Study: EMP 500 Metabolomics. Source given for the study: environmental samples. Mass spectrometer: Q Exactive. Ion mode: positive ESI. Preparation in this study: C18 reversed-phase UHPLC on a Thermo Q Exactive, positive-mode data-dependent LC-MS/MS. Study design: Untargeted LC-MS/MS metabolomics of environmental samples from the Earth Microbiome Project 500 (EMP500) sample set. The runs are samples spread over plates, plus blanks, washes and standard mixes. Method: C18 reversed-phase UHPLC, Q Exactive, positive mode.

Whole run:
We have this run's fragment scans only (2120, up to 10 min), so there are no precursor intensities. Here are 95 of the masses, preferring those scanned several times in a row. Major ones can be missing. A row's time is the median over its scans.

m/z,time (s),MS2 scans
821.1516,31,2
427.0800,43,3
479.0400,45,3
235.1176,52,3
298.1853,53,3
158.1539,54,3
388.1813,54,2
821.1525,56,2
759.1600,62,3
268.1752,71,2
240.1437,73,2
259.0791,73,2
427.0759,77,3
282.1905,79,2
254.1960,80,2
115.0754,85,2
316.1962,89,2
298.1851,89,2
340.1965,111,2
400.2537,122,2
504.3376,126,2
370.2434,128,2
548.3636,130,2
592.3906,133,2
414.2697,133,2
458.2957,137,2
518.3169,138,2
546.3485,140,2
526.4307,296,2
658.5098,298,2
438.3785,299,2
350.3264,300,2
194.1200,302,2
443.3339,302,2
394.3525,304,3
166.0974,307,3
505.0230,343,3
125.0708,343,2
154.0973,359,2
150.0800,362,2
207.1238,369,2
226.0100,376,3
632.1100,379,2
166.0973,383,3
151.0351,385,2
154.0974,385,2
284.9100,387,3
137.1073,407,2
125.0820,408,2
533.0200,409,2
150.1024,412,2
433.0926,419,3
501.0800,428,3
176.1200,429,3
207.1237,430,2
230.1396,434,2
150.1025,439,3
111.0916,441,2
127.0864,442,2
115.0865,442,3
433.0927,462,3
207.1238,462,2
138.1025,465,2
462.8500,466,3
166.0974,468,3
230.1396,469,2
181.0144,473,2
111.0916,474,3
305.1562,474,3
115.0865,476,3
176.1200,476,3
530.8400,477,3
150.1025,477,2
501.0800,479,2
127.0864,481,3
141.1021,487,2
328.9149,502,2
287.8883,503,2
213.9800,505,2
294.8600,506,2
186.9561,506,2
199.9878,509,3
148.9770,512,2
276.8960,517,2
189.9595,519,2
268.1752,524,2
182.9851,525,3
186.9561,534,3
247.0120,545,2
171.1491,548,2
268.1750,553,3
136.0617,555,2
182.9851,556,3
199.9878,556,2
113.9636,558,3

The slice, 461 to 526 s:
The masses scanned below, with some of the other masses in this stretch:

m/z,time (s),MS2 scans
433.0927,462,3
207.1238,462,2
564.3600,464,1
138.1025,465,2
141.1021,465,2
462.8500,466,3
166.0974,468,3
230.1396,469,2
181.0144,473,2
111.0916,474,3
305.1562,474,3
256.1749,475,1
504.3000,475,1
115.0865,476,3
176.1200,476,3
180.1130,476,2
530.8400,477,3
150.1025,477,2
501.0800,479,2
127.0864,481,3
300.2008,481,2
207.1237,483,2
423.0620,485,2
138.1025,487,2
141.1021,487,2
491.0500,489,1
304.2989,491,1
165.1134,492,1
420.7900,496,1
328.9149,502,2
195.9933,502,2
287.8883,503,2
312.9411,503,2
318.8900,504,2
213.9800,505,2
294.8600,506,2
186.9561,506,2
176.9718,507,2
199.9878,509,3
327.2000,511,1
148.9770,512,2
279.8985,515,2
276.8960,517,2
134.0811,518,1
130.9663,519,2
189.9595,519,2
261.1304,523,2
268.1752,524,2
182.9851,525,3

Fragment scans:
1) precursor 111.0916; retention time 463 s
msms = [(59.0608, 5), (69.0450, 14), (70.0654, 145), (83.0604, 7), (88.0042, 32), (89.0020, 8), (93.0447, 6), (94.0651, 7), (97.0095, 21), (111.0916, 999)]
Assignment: Composition C6H11N2+; not identified further.
Fragment ions: 69.0450 = C3H5N2+ (C3H6 lost); 70.0654 = C4H8N+ (C2H3N lost); 83.0604 = C4H7N2+ (C2H4 lost); 94.0651 = C6H8N+ (NH3 lost); 111.0916 = precursor

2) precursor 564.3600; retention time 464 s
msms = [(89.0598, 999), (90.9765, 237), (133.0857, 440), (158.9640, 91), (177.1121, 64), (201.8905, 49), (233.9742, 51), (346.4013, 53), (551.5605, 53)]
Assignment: dodecaethylene glycol, OCCOCCOCCOCCOCCOCCOCCOCCOCCOCCOCCOCCO; C24H50O13, [M+NH4]+. No standard was run. Likely class: Organooxygen compounds.
Fragment ions: 89.0598 = C4H9O2+ (*CCOCCO); 177.1121 = C8H17O4+ (*CCOCCOCCOCCO)
Ranked candidates for C24H50O13 [M+NH4]+: 92% dodecaethylene glycol, OCCOCCOCCOCCOCCOCCOCCOCCOCCOCCOCCOCCO; 8% something else

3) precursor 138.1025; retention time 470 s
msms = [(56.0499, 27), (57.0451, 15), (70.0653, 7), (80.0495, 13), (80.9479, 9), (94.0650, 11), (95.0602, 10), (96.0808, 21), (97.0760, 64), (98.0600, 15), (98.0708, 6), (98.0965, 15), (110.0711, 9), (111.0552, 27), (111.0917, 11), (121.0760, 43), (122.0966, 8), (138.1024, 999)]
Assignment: Ion formula probably C7H12N3+.
Fragment ions: 56.0499 = C3H6N+ (C4H6N2 lost); 57.0451 = C2H5N2+ (C5H7N lost); 70.0653 = C4H8N+ (C3H4N2 lost); 80.0495 = C5H6N+ (C2H6N2 lost); 94.0650 = C6H8N+ (CH4N2 lost); 95.0602 = C5H7N2+ (C2H5N lost); 96.0808 = C6H10N+ (CH2N2 lost); 97.0760 = C5H9N2+ (C2H3N lost); 98.0708 = C4H8N3+ (C3H4 lost); 98.0965 = C6H12N+ (CN2 lost); 110.0711 = C5H8N3+ (C2H4 lost); 111.0917 = C6H11N2+ (HCN lost); 121.0760 = C7H9N2+ (NH3 lost); 138.1024 = precursor

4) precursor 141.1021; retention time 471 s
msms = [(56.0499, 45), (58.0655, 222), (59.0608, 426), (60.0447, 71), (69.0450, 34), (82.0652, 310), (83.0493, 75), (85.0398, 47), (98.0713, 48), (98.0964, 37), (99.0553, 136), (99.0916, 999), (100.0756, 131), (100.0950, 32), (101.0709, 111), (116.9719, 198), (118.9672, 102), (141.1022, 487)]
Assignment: Composition C7H13N2O+; not identified further.
Fragment ions: 56.0499 = C3H6N+ (C4H7NO lost); 58.0655 = C3H8N+ (C4H5NO lost); 59.0608 = C2H7N2+ (C5H6O lost); 60.0447 = C2H6NO+ (C5H7N lost); 82.0652 = C5H8N+ (C2H5NO lost); 83.0493 = C5H7O+ (C2H6N2 lost); 85.0398 = C3H5N2O+ (C4H8 lost); 99.0553 = C4H7N2O+ (C3H6 lost); 99.0916 = C5H11N2+ (C2H2O lost); 100.0756 = C5H10NO+ (C2H3N lost); 101.0709 = C4H9N2O+ (C3H4 lost); 141.1022 = precursor

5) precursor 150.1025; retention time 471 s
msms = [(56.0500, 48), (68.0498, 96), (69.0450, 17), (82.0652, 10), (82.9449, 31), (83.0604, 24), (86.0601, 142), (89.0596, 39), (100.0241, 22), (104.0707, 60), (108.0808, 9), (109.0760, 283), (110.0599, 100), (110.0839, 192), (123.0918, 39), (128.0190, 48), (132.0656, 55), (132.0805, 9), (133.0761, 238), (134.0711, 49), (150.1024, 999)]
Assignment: Composition C8H12N3+; not identified further.
Fragment ions: 56.0500 = C3H6N+ (C5H6N2 lost); 68.0498 = C4H6N+ (C4H6N2 lost); 69.0450 = C3H5N2+ (C5H7N lost); 83.0604 = C4H7N2+ (C4H5N lost); 109.0760 = C6H9N2+ (C2H3N lost); 123.0918 = C7H11N2+ (HCN lost); 134.0711 = C7H8N3+ (CH4 lost); 150.1024 = precursor

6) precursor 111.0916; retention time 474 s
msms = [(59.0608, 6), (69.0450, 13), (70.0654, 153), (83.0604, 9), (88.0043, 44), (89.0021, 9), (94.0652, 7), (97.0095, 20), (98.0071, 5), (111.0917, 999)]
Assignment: Composition C6H11N2+; not identified further.
Fragment ions: 69.0450 = C3H5N2+ (C3H6 lost); 70.0654 = C4H8N+ (C2H3N lost); 83.0604 = C4H7N2+ (C2H4 lost); 94.0652 = C6H8N+ (NH3 lost); 111.0917 = precursor

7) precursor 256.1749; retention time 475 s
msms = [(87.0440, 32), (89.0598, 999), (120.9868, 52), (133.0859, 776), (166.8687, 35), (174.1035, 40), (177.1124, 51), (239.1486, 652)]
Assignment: pentaethylene glycol, OCCOCCOCCOCCOCCO; C10H22O6, [M+NH4]+. No standard was run. Likely class: Organooxygen compounds.
Fragment ions: 89.0598 = C4H9O2+ (*CCOCCO); 177.1124 = C8H17O4+ (*CCOCCOCCOCCO); 239.1486 = C10H23O6+ (NH3 lost)
Ranked candidates for C10H22O6 [M+NH4]+: 91% pentaethylene glycol, OCCOCCOCCOCCOCCO; 9% something else

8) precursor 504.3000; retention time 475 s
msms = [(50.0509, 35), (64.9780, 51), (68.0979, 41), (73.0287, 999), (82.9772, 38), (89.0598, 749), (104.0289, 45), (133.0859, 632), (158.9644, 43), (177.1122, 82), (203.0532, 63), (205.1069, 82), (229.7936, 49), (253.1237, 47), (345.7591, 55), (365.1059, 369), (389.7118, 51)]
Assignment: C21H46NO12+; most likely C21H42O12 as [M+NH4]+. No structure assigned. Likely class: Carboxylic acids and derivatives.
Fragment ions: 73.0287 = C3H5O2+; 89.0598 = C4H9O2+; 177.1122 = C8H17O4+; 205.1069 = C9H17O5+

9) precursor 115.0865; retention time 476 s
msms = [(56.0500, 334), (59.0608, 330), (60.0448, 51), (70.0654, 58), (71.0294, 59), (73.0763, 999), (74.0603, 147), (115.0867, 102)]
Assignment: C5H11N2O+; most likely C5H10N2O as [M+H]+. No structure assigned.
Fragment ions: 56.0500 = C3H6N+ (C2H5NO lost); 59.0608 = C2H7N2+ (C3H4O lost); 60.0448 = C2H6NO+ (C3H5N lost); 70.0654 = C4H8N+ (CH3NO lost); 73.0763 = C3H9N2+ (C2H2O lost); 74.0603 = C3H8NO+ (C2H3N lost); 115.0867 = precursor
Ranked candidates for C5H10N2O [M+H]+: 11% N-(1-aminopropylidene)acetamide, CCC(N)=NC(C)=O; 5% N-ethanimidoyl-N-methylacetamide, CC(=N)N(C)C(C)=O; 84% something else

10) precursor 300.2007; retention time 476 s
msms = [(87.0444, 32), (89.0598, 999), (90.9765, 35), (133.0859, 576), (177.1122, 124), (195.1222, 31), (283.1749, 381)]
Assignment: Hexaethylene glycol, OCCOCCOCCOCCOCCOCCO; C12H26O7, [M+NH4]+. No standard was run. Likely class: Organooxygen compounds.
Fragment ions: 89.0598 = C4H9O2+ (*CCOCCO); 283.1749 = C12H27O7+ (NH3 lost)
Ranked candidates for C12H26O7 [M+NH4]+: 94% Hexaethylene glycol, OCCOCCOCCOCCOCCOCCO; 6% something else

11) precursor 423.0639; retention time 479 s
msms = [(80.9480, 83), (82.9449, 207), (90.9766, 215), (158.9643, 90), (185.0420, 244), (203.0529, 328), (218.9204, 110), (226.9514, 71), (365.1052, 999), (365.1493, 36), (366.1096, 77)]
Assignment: Likely metal adduct ion.

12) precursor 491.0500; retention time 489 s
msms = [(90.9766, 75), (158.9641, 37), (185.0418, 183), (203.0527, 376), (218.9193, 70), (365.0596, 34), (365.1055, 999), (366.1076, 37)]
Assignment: Candidate ion formulas, none certain: C14H22N4NaO8P2S+ 0.11. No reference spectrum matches.

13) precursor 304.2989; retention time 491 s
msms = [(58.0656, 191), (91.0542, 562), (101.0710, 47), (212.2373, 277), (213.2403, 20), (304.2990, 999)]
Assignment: Benzododecinium, CCCCCCCCCCCC[N+](C)(C)Cc1ccccc1 or a close isomer (C21H38N, [M]+). Likely class: Benzene and substituted derivatives.
Fragment ions: 58.0656 = C3H8N+; 91.0542 = C7H7+; 212.2373 = C14H30N+ (C7H8 lost); 304.2990 = precursor
Ranked candidates for C21H38N [M]+: 48% Benzododecinium, CCCCCCCCCCCC[N+](C)(C)Cc1ccccc1; 52% something else

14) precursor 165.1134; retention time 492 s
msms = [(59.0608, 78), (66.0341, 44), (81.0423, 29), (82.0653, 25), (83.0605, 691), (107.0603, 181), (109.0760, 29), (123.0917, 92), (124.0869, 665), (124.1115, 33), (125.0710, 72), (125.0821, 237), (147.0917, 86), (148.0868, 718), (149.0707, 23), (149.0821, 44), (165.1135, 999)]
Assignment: Composition C8H13N4+; not identified further.
Fragment ions: 59.0608 = C2H7N2+ (C6H6N2 lost); 66.0341 = C4H4N+ (C4H9N3 lost); 83.0605 = C4H7N2+ (C4H6N2 lost); 107.0603 = C6H7N2+ (C2H6N2 lost); 109.0760 = C6H9N2+ (C2H4N2 lost); 123.0917 = C7H11N2+ (CH2N2 lost); 124.0869 = C6H10N3+ (C2H3N lost); 125.0821 = C5H9N4+ (C3H4 lost); 148.0868 = C8H10N3+ (NH3 lost); 149.0821 = C7H9N4+ (CH4 lost); 165.1135 = precursor

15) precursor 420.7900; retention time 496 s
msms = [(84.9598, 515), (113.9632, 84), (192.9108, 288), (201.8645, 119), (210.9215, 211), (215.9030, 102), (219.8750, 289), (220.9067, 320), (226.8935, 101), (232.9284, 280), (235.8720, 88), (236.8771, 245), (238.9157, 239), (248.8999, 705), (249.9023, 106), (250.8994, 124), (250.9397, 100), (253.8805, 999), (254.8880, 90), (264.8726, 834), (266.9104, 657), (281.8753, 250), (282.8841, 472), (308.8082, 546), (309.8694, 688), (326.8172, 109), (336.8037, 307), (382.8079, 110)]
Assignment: Likely inorganic or metal-containing ion.

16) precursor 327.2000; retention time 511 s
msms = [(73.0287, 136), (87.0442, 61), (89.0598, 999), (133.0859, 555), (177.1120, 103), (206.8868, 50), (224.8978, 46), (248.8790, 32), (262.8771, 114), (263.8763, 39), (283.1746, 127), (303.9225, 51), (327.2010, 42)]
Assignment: heptaethylene glycol, OCCOCCOCCOCCOCCOCCOCCO or a close isomer (C14H30O8, [M+H]+). Likely class: Organooxygen compounds.
Fragment ions: 73.0287 = C3H5O2+; 87.0442 = C4H7O2+; 89.0598 = C4H9O2+; 177.1120 = C8H17O4+ (C6H14O4 lost); 283.1746 = C12H27O7+ (C2H4O lost); 327.2010 = precursor
Ranked candidates for C14H30O8 [M+H]+: 49% heptaethylene glycol, OCCOCCOCCOCCOCCOCCOCCO; 51% something else

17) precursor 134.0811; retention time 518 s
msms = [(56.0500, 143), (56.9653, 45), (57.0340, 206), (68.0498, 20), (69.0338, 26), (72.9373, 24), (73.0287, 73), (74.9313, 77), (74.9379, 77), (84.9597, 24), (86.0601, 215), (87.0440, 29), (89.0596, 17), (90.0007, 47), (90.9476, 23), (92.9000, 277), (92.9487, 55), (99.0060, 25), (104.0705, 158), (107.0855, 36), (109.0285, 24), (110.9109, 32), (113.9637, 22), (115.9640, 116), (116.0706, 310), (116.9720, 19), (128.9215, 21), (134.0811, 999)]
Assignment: Composition C5H12NO3+; not identified further.
Fragment ions: 56.0500 = C3H6N+ (C2H6O3 lost); 57.0340 = C3H5O+ (C2H7NO2 lost); 68.0498 = C4H6N+; 69.0338 = C4H5O+; 73.0287 = C3H5O2+ (C2H7NO lost); 86.0601 = C4H8NO+ (CH4O2 lost); 87.0440 = C4H7O2+ (CH5NO lost); 89.0596 = C4H9O2+ (CH3NO lost); 104.0705 = C4H10NO2+ (CH2O lost); 116.0706 = C5H10NO2+ (H2O lost); 134.0811 = precursor

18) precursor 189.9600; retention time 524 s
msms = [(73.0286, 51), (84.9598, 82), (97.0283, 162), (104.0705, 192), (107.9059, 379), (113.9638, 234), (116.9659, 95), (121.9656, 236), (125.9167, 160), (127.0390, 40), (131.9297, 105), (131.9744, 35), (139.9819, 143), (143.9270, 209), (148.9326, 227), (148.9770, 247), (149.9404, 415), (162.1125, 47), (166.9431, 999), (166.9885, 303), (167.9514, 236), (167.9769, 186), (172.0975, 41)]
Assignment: Likely inorganic or metal-containing ion.

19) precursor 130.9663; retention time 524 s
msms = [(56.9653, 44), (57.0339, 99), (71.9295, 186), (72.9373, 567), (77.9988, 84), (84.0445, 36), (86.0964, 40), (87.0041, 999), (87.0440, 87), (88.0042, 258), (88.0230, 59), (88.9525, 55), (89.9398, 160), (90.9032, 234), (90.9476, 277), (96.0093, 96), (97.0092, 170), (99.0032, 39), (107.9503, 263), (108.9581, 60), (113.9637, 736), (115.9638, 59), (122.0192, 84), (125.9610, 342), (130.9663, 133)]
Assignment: Likely iron adduct ion: FeC2H5NO2+.

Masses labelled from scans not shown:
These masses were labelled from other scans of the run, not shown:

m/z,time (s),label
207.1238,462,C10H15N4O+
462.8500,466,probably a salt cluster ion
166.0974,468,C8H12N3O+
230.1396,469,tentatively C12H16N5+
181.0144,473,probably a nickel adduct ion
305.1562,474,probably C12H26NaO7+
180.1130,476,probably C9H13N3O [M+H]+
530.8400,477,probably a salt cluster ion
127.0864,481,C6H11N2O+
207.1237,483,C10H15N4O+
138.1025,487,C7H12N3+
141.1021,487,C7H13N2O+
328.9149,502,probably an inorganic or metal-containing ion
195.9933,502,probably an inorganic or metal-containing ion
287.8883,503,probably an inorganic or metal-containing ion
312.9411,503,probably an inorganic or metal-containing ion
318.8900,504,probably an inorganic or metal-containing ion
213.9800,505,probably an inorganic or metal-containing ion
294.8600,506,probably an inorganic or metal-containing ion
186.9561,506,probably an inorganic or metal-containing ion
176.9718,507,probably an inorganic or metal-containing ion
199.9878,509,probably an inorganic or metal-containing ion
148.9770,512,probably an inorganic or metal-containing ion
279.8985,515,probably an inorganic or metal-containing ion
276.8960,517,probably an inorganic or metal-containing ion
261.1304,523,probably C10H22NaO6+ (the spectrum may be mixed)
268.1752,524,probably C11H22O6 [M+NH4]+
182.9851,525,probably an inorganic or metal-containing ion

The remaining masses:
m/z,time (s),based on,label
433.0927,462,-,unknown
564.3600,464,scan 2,"dodecaethylene glycol, C24H50O13 [M+NH4]+, usually a lab contaminant"
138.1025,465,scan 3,tentatively C7H12N3+
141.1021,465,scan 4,C7H13N2O+
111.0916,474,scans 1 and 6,C6H11N2+
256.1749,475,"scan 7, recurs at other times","pentaethylene glycol, C10H22O6 [M+NH4]+, usually a lab contaminant (perhaps background, or a peak's tail)"
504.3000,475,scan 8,probably C21H42O12 [M+NH4]+
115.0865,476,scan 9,probably C5H10N2O [M+H]+
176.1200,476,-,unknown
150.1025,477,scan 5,C8H12N3+
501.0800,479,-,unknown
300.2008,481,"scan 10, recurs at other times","Hexaethylene glycol, C12H26O7 [M+NH4]+, usually a lab contaminant (perhaps background, or a peak's tail)"
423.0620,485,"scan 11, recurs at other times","probably a metal adduct ion (perhaps background, or a peak's tail)"
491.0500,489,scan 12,unknown
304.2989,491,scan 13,"Benzododecinium or an isomer, C21H38N [M]+, usually a lab contaminant"
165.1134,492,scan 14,C8H13N4+
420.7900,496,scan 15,probably an inorganic or metal-containing ion
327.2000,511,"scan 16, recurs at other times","heptaethylene glycol or an isomer, C14H30O8 [M+H]+, usually a lab contaminant (perhaps background, or a peak's tail)"
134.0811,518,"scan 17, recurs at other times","C5H12NO3+ (perhaps background, or a peak's tail)"
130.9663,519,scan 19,probably an iron adduct ion
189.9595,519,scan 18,probably an inorganic or metal-containing ion